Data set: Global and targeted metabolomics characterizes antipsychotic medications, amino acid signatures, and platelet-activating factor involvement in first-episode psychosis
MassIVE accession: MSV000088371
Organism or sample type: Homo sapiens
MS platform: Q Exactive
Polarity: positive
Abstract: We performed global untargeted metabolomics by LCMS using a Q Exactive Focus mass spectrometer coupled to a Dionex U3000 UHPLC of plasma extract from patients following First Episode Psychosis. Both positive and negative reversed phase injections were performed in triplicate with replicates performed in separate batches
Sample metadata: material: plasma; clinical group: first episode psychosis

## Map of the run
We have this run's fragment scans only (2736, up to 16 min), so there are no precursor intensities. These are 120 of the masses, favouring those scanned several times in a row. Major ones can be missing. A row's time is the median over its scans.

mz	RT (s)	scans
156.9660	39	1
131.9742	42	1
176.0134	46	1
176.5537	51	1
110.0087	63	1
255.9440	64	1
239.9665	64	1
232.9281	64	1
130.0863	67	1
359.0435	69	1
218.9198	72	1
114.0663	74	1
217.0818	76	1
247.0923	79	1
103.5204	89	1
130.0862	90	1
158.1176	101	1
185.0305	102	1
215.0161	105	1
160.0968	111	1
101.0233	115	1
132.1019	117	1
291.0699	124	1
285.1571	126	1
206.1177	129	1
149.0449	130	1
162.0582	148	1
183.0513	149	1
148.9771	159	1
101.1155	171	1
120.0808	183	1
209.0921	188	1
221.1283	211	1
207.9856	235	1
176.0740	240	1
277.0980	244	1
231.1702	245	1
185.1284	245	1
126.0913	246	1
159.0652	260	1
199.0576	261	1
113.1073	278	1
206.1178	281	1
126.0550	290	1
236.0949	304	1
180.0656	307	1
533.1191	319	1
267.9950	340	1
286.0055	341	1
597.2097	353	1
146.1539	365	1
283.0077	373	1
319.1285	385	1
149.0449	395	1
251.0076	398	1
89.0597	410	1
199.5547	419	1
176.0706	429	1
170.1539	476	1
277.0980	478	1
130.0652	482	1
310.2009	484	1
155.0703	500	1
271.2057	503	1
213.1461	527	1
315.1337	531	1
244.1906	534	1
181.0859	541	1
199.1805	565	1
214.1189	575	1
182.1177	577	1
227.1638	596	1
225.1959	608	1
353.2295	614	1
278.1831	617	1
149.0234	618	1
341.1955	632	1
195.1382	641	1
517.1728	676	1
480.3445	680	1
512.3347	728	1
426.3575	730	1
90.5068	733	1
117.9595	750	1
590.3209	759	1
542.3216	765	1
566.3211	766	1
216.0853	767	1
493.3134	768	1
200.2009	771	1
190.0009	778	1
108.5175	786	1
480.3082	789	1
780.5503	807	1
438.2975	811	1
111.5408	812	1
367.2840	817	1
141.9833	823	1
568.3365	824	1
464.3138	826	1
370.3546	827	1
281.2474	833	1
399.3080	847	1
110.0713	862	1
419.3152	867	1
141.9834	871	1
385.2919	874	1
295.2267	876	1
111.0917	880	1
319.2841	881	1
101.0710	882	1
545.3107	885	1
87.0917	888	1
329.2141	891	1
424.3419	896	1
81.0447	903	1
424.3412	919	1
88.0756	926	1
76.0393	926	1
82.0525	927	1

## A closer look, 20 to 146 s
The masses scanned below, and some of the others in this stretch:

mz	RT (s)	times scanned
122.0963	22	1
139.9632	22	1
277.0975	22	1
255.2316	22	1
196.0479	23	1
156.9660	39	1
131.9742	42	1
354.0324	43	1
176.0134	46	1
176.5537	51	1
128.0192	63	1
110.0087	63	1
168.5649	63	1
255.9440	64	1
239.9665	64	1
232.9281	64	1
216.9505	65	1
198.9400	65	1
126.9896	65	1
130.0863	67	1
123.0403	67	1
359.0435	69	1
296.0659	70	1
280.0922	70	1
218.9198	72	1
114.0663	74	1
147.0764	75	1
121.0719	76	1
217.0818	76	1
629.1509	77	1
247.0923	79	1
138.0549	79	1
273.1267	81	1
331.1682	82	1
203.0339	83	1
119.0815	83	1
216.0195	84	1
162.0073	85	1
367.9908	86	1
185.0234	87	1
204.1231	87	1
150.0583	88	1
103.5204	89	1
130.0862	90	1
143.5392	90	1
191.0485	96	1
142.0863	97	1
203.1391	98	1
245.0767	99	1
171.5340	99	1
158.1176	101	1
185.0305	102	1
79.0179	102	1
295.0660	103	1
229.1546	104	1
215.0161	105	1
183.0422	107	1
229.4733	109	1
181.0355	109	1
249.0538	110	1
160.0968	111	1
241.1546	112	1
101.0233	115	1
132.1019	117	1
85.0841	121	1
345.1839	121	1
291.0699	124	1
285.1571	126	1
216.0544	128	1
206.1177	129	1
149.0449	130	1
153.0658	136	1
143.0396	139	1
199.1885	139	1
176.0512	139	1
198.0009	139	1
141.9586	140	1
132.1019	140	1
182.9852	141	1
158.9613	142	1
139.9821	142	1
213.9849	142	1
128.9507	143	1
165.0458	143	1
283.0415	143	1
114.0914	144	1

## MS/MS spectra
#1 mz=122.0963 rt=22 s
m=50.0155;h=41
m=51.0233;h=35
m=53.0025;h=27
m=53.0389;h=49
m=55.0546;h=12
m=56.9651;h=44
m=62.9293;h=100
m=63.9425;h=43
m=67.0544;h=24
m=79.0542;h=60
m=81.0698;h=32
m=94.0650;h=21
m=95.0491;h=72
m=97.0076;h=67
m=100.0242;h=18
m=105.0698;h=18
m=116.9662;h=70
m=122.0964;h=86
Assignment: Composition C8H12N+; not identified further. Some main peaks are unassigned, so the spectrum may be mixed.

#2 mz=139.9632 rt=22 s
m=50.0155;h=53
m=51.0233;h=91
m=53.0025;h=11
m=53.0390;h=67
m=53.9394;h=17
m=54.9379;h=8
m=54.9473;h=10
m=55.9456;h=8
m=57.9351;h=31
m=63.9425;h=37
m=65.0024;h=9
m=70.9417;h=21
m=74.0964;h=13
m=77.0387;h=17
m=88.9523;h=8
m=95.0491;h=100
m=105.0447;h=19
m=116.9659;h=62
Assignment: Likely inorganic or metal-containing ion. A better scan would help confirm this. Estimated probability 0.78.

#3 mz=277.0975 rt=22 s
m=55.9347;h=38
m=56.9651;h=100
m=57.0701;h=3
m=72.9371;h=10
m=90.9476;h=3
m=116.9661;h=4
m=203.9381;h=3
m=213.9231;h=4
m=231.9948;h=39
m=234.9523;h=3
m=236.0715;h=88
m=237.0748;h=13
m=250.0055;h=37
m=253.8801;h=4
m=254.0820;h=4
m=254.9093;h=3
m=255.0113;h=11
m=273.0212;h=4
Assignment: Likely calcium adduct ion: CaC14H18N2Na+. Estimated probability 0.79.

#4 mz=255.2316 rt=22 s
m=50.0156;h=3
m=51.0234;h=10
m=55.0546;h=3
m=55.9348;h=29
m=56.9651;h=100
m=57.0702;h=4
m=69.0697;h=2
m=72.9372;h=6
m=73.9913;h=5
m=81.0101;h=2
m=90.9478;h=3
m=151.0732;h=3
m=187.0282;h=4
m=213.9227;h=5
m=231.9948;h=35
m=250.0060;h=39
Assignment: Ion formula probably C16H31O2+. This spectrum alone may not be enough to confirm it. Some main peaks are unassigned, so the spectrum may be mixed.

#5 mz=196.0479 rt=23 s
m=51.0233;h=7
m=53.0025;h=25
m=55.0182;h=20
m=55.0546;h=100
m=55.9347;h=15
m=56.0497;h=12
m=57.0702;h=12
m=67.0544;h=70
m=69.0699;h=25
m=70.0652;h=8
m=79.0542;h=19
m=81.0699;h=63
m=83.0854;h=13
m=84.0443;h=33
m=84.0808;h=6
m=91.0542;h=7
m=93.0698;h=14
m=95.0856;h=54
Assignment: Small ions: 91.0542 C7H7+, 84.0443 C4H6NO+, 56.0497 C3H6N+, 55.0182 C3H3O+, 51.0233 C4H3+. No formula scored well. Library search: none.

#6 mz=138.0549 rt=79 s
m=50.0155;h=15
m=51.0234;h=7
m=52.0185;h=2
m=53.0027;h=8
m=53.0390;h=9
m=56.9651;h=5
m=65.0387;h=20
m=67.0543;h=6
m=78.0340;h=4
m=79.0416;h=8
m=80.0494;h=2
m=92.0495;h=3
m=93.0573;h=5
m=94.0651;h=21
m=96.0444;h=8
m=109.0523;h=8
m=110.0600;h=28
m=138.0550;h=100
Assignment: Composition C7H8NO2+; not identified further. Estimated probability 1.00. Likely class: Pyridines and derivatives.
Peak formulas, by exact mass:
  50.0155 C4H2+•
  51.0234 C4H3+ (loss of C3H5NO2)
  53.0027 C3HO+ (loss of C4H7NO)
  53.0390 C4H5+ (loss of C3H3NO2)
  65.0387 C5H5+ (loss of C2H3NO2)
  67.0543 C5H7+ (loss of C2HNO2)
  78.0340 C5H4N+ (loss of C2H4O2)
  79.0416 C5H5N+•
  80.0494 C5H6N+ (loss of C2H2O2)
  92.0495 C6H6N+ (loss of CH2O2)
  93.0573 C6H7N+•
  94.0651 C6H8N+ (loss of CO2)
  96.0444 C5H6NO+ (loss of C2H2O)
  109.0523 C6H7NO+•
  110.0600 C6H8NO+ (loss of CO)
  138.0550 precursor

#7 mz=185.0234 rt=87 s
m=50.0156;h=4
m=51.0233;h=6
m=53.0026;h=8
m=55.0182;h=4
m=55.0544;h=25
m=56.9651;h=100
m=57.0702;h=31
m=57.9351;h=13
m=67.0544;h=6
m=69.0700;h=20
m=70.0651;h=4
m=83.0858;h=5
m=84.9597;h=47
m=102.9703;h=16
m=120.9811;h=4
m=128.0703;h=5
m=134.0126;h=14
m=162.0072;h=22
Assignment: No formula scored well. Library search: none.

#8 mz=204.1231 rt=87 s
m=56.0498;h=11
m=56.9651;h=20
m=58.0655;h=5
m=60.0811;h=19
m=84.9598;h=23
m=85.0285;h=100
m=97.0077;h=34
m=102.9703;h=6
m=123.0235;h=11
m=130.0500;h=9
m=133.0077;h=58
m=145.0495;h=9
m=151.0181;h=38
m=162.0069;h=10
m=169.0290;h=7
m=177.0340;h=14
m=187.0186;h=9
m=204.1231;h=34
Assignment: Composition C9H18NO4+; not identified further. Some main peaks are unassigned, so the spectrum may be mixed.

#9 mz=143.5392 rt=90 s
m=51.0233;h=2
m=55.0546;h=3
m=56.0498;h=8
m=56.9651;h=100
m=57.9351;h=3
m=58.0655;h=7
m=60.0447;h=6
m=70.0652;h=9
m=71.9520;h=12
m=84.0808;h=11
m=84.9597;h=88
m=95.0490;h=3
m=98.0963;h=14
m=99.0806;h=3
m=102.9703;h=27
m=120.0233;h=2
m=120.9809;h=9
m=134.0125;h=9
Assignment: No formula scored well. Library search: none.

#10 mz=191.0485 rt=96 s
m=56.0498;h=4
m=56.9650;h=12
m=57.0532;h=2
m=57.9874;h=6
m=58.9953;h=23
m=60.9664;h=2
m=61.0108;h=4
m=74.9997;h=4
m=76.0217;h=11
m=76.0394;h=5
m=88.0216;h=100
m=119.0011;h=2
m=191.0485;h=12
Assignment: Composition C6H11N2O3S+; not identified further. Estimated probability 1.00. Likely class: Carboxylic acids and derivatives.
Peak formulas, by exact mass:
  56.0498 C3H6N+ (loss of C3H5NO3S)
  58.9953 C2H3S+ (loss of C4H8N2O3)
  76.0217 C2H6NS+ (loss of C4H5NO3)
  76.0394 C2H6NO2+ (loss of C4H5NOS)
  88.0216 C3H6NS+ (loss of C3H5NO3)
  191.0485 precursor

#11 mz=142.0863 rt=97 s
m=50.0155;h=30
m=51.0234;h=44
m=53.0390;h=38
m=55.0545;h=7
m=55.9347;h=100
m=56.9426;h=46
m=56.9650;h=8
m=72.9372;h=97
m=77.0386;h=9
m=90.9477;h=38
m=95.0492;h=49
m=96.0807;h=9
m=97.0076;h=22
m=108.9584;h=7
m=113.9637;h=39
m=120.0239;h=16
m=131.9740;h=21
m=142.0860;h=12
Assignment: Composition C7H12NO2+; not identified further. Some main peaks are unassigned, so the spectrum may be mixed.

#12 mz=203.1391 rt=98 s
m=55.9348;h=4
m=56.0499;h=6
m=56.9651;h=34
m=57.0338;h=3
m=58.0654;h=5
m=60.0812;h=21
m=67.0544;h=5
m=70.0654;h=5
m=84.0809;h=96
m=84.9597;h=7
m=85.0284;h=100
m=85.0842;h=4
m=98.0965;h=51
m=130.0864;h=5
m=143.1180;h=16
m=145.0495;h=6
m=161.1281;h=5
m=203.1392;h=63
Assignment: Composition C9H19N2O3+; not identified further. Estimated probability 0.99.
Peak formulas, by exact mass:
  56.0499 C3H6N+ (loss of C6H13NO3)
  58.0654 C3H8N+ (loss of C6H11NO3)
  60.0812 C3H10N+ (loss of C6H9NO3)
  67.0544 C5H7+ (loss of C4H12N2O3)
  70.0654 C4H8N+ (loss of C5H11NO3)
  84.0809 C5H10N+ (loss of C4H9NO3)
  85.0284 C4H5O2+ (loss of C5H14N2O)
  98.0965 C6H12N+ (loss of C3H7NO3)
  130.0864 C6H12NO2+ (loss of C3H7NO)
  143.1180 C7H15N2O+ (loss of C2H4O2)
  161.1281 C7H17N2O2+ (loss of C2H2O)
  203.1392 precursor

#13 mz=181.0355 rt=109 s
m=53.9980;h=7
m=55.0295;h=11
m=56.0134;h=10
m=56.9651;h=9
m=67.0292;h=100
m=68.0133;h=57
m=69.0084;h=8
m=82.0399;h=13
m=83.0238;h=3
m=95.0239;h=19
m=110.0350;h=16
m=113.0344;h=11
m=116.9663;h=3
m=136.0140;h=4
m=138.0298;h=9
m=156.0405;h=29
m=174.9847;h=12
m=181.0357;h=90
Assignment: Likely formula C6H4N4O3 ([M+H]+, ion C6H5N4O3+). Estimated probability 0.85.
Possible structures for C6H4N4O3 [M+H]+ (probability):
  Violapterin, Oc1cnc2c(O)nc(O)nc2n1, p=0.24
  O=c1cnc2[nH]c(=O)[nH]c(=O)c2[nH]1, p=0.06
  3-methylpurine-2,6,8-trione, Cn1c(=O)[nH]c(=O)c2c1=NC(=O)N=2, p=0.03
  other, p=0.67
Peak formulas, by exact mass:
  53.9980 C2NO+ (loss of C4H5N3O2)
  55.0295 C2H3N2+ (loss of C4H2N2O3)
  56.0134 C2H2NO+ (loss of C4H3N3O2)
  67.0292 C3H3N2+ (loss of C3H2N2O3)
  68.0133 C3H2NO+ (loss of C3H3N3O2)
  69.0084 C2HN2O+ (loss of C4H4N2O2)
  82.0399 C3H4N3+ (loss of C3HNO3)
  95.0239 C4H3N2O+ (loss of C2H2N2O2)
  110.0350 C4H4N3O+ (loss of C2HNO2)
  113.0344 C4H5N2O2+ (loss of C2N2O)
  138.0298 C5H4N3O2+ (loss of HNCO)
  181.0357 precursor

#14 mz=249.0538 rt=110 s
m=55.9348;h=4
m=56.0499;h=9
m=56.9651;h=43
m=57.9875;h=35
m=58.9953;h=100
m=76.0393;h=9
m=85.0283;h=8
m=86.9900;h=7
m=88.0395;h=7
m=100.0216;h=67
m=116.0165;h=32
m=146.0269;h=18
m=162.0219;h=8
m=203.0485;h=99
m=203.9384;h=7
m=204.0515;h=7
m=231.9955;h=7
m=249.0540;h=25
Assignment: Likely formula C8H12N2O5S ([M+H]+, ion C8H13N2O5S+). Estimated probability 0.98. Likely class: Carboxylic acids and derivatives.
Possible structures for C8H12N2O5S [M+H]+ (probability):
  O=C(O)CNC(=O)C1CSCC(C(=O)O)N1 (in silico), p=0.09
  CC1(C(=O)O)NC(C(=O)NCC(=O)O)CS1 (in silico), p=0.08
  other, p=0.83
Peak formulas, by exact mass:
  56.0499 C3H6N+ (loss of C5H7NO5S)
  58.9953 C2H3S+ (loss of C6H10N2O5)
  76.0393 C2H6NO2+ (loss of C6H7NO3S)
  85.0283 C4H5O2+ (loss of C4H8N2O3S)
  86.9900 C3H3OS+ (loss of C5H10N2O4)
  88.0395 C3H6NO2+ (loss of C5H7NO3S)
  100.0216 C4H6NS+ (loss of C4H7NO5)
  116.0165 C4H6NOS+ (loss of C4H7NO4)
  146.0269 C5H8NO2S+ (loss of C3H5NO3)
  162.0219 C5H8NO3S+ (loss of C3H5NO2)
  203.0485 C7H11N2O3S+ (loss of CH2O2)
  249.0540 precursor

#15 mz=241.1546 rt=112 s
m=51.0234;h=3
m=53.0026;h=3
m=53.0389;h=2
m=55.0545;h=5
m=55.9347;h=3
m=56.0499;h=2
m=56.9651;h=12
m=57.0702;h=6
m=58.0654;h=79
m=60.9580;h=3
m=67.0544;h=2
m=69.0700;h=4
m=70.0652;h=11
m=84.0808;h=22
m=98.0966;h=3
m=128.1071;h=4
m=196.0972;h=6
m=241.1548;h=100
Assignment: Composition C12H21N2O3+; not identified further. Estimated probability 1.00. Likely class: Carboxylic acids and derivatives.
Peak formulas, by exact mass:
  51.0234 C4H3+ (loss of C8H18N2O3)
  55.0545 C4H7+ (loss of C8H14N2O3)
  57.0702 C4H9+ (loss of C8H12N2O3)
  58.0654 C3H8N+ (loss of C9H13NO3)
  69.0700 C5H9+ (loss of C7H12N2O3)
  70.0652 C4H8N+ (loss of C8H13NO3)
  84.0808 C5H10N+ (loss of C7H11NO3)
  98.0966 C6H12N+ (loss of C6H9NO3)
  128.1071 C7H14NO+ (loss of C5H7NO2)
  196.0972 C10H14NO3+ (loss of C2H7N)
  241.1548 precursor

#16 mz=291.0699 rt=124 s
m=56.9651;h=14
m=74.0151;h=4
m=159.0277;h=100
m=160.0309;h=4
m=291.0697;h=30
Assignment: Likely Inosine, O=c1nc[nH]c2c1ncn2C1OC(CO)C(O)C1O (C10H12N4O5, [M+Na]+). Estimated probability 0.83. Likely class: Purine nucleosides.
Possible structures for C10H12N4O5 [M+Na]+ (probability):
  Inosine, O=c1nc[nH]c2c1ncn2C1OC(CO)C(O)C1O, p=0.83
  other, p=0.17
Peak formulas, by exact mass:
  159.0277 C5H4N4NaO+ (loss of C5H8O4)
  291.0697 precursor

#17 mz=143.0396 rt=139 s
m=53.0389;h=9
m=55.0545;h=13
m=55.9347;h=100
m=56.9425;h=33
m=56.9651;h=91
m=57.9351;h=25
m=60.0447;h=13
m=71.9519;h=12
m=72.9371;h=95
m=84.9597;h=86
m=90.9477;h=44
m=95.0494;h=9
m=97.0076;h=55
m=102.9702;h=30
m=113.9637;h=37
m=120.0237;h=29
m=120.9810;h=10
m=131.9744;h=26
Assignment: Small ions: 95.0494 C6H7O+. No formula scored well. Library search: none.

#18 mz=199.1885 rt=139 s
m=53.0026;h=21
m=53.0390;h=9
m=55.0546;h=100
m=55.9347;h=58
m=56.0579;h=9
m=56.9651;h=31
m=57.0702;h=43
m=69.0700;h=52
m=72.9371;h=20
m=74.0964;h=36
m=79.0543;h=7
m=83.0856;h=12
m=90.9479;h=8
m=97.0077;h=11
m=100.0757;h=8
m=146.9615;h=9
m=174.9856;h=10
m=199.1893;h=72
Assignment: Small ions: 74.0964 C4H12N+. No formula scored well. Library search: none.

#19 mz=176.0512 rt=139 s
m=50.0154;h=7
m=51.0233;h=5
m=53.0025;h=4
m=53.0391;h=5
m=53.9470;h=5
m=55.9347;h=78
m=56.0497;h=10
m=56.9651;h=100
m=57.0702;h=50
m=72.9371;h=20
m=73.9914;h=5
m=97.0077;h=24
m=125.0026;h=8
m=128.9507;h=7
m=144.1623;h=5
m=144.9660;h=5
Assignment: Small ions: 51.0233 C4H3+. No formula scored well. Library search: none.

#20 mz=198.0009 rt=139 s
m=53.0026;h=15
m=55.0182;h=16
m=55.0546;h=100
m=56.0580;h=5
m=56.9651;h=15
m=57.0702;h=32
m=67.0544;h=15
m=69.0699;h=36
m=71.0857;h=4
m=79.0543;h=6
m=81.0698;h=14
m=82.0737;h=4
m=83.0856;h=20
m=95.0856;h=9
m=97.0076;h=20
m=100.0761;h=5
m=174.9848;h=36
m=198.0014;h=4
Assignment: No formula scored well. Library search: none.

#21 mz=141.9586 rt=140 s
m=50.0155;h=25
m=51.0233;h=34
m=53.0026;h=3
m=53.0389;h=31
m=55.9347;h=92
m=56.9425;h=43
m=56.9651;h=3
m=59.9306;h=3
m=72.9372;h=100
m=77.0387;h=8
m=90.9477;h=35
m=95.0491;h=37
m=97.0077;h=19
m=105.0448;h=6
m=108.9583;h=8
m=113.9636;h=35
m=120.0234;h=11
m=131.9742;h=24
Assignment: Likely iron adduct ion: FeC3H4NO2+. Estimated probability 0.97.

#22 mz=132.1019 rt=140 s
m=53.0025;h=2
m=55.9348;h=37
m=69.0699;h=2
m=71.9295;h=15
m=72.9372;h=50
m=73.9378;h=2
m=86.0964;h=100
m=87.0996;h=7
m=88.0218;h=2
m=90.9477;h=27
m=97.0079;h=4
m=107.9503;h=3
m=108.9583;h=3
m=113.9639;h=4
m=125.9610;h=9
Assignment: Tentatively Isoleucine, CCC(C)C(N)C(=O)O or a related isomer (C6H13NO2, [M+H]+). Some main peaks are unassigned, so the spectrum may be mixed.

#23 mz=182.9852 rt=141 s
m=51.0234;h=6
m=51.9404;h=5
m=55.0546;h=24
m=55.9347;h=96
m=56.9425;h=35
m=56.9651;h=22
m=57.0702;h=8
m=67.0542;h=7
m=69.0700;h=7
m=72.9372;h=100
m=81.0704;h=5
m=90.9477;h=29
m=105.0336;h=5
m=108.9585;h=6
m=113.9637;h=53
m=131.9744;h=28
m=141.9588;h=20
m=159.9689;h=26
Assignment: Likely inorganic or metal-containing ion. Estimated probability 0.80.

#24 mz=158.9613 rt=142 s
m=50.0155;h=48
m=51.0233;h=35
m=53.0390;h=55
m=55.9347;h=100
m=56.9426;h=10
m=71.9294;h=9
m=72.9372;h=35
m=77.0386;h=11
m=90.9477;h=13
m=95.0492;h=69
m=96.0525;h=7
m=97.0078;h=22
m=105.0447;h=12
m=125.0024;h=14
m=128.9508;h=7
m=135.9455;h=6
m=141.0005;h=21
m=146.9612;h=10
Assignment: Likely salt cluster ion. Estimated probability 0.97.

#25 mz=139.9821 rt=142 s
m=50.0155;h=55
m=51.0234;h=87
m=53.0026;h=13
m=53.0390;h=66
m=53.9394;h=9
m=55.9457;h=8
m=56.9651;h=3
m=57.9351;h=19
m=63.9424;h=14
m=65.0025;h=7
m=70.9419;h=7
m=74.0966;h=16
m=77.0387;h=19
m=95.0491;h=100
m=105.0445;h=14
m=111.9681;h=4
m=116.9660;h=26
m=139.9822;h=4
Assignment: No formula scored well. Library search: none.

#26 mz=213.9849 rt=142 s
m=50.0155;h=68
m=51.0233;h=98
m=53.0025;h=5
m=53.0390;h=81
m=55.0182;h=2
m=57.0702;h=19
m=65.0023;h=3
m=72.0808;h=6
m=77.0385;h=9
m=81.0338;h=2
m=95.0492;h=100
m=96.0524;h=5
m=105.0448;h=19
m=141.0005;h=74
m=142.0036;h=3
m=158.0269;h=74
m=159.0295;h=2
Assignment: No formula scored well. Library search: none.

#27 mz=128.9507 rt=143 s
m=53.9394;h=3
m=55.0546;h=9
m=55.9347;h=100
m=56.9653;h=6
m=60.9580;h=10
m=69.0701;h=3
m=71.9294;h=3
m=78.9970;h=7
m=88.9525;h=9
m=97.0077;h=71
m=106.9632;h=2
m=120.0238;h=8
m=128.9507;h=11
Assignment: Likely iron adduct ion: FeC2H3NO2+. Estimated probability 0.97.

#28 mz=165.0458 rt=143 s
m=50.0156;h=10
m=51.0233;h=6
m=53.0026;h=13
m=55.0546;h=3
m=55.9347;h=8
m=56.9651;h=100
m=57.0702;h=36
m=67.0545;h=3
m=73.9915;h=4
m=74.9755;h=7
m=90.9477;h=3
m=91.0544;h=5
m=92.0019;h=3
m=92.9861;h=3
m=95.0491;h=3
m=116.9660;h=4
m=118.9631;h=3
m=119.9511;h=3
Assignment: Small ions: 51.0233 C4H3+. No formula scored well. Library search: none.

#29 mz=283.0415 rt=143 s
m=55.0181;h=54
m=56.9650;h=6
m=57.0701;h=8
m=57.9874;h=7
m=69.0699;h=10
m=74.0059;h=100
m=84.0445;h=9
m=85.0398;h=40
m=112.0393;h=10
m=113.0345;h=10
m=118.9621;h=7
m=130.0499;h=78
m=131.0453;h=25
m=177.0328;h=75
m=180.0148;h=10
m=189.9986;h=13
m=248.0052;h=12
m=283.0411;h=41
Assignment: Likely formula C8H14N2O5S2 ([M+H]+, ion C8H15N2O5S2+). Estimated probability 1.00. Likely class: Carboxylic acids and derivatives.
Possible structures for C8H14N2O5S2 [M+H]+ (probability):
  NC(CSSCCC(=O)O)C(=O)NCC(=O)O (in silico), p=0.22
  other, p=0.78
Peak formulas, by exact mass:
  55.0181 C3H3O+
  57.0701 C4H9+
  69.0699 C5H9+
  74.0059 C2H4NS+
  84.0445 C4H6NO+ (loss of C4H9NO4S2)
  85.0398 C3H5N2O+ (loss of C5H10O4S2)
  112.0393 C5H6NO2+ (loss of C3H9NO3S2)
  113.0345 C4H5N2O2+ (loss of C4H10O3S2)
  118.9621 C3H3OS2+ (loss of C5H12N2O4)
  130.0499 C5H8NO3+ (loss of C3H7NO2S2)
  131.0453 C4H7N2O3+ (loss of C4H8O2S2)
  177.0328 C5H9N2O3S+ (loss of C3H6O2S)
  180.0148 C5H10NO2S2+ (loss of C3H5NO3)
  189.9986 C6H8NO2S2+ (loss of C2H7NO3)
  248.0052 C8H10NO4S2+ (loss of H2O + NH3)
  283.0411 precursor

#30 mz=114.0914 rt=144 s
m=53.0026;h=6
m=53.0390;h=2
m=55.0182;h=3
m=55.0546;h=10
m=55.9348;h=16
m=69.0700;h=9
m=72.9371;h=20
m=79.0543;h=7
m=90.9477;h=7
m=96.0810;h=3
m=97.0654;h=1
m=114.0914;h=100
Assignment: Composition C6H12NO+; not identified further.

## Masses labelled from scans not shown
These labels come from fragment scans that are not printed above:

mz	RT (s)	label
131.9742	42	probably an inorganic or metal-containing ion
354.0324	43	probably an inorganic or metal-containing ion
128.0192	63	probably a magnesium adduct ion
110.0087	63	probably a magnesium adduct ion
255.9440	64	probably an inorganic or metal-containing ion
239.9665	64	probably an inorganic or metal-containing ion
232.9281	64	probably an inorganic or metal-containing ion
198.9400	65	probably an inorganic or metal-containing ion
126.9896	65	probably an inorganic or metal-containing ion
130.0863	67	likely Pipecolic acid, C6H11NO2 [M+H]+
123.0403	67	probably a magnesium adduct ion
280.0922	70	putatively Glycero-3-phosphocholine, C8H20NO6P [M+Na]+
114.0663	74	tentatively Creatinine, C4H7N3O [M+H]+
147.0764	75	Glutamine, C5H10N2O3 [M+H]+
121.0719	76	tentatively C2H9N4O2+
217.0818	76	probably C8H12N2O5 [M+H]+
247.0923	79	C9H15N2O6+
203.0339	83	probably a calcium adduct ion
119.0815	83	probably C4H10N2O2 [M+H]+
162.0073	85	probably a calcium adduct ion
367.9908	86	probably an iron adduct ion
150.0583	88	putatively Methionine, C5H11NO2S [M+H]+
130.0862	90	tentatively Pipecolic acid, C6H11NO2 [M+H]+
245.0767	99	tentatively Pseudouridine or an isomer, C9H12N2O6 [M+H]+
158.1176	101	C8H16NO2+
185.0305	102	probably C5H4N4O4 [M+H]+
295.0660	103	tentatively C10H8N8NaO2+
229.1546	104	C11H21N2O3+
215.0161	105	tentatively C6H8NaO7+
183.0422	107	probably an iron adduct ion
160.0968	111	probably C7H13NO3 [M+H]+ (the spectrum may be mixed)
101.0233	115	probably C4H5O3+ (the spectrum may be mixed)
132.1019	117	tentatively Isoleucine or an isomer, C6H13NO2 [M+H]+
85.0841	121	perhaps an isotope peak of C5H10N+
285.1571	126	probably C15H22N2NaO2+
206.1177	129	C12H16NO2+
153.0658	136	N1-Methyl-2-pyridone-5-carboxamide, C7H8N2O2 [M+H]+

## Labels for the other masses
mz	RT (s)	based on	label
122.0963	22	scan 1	probably C8H12N+ (the spectrum may be mixed)
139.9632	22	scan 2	probably an inorganic or metal-containing ion
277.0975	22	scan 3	probably a calcium adduct ion
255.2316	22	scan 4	tentatively C16H31O2+ (the spectrum may be mixed)
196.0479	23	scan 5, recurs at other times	unknown (perhaps background, or a peak's tail)
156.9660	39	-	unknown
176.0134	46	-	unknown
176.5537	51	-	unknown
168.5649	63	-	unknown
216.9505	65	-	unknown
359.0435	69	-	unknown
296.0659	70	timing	probably [M+K]+ of the molecule that gives 280.0922 (putatively Glycero-3-phosphocholine)
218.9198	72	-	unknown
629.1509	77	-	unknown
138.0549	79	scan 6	C7H8NO2+
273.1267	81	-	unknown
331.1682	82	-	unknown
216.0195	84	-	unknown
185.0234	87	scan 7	unknown
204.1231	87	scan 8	probably C9H18NO4+ (the spectrum may be mixed)
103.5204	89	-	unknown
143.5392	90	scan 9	unknown
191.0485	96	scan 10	C6H11N2O3S+
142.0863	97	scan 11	probably C7H12NO2+ (the spectrum may be mixed)
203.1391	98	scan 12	C9H19N2O3+
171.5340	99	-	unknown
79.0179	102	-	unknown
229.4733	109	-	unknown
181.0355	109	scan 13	probably C6H4N4O3 [M+H]+
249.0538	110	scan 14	probably C8H12N2O5S [M+H]+
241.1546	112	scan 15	C12H21N2O3+
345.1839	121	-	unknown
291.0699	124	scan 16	likely Inosine, C10H12N4O5 [M+Na]+
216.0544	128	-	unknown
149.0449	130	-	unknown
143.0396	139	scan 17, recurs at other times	unknown (perhaps background, or a peak's tail)
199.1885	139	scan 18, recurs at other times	unknown (perhaps background, or a peak's tail)
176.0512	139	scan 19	unknown
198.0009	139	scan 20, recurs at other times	unknown (perhaps background, or a peak's tail)
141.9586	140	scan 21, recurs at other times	probably an iron adduct ion (perhaps background, or a peak's tail)
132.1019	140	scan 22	tentatively Isoleucine or an isomer, C6H13NO2 [M+H]+ (the spectrum may be mixed)
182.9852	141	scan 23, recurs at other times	probably an inorganic or metal-containing ion (perhaps background, or a peak's tail)
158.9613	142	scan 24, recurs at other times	probably a salt cluster ion (perhaps background, or a peak's tail)
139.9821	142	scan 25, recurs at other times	unknown (perhaps background, or a peak's tail)
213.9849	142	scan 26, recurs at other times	unknown (perhaps background, or a peak's tail)
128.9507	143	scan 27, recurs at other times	probably an iron adduct ion (perhaps background, or a peak's tail)
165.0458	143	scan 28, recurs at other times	unknown (perhaps background, or a peak's tail)
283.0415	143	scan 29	probably C8H14N2O5S2 [M+H]+
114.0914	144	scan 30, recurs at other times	probably C6H12NO+ (perhaps background, or a peak's tail)

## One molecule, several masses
- At 70 s, 2 masses probably come from one molecule, putatively Glycero-3-phosphocholine (C8H20NO6P): 280.0922 [M+Na]+ and 296.0659 [M+K]+.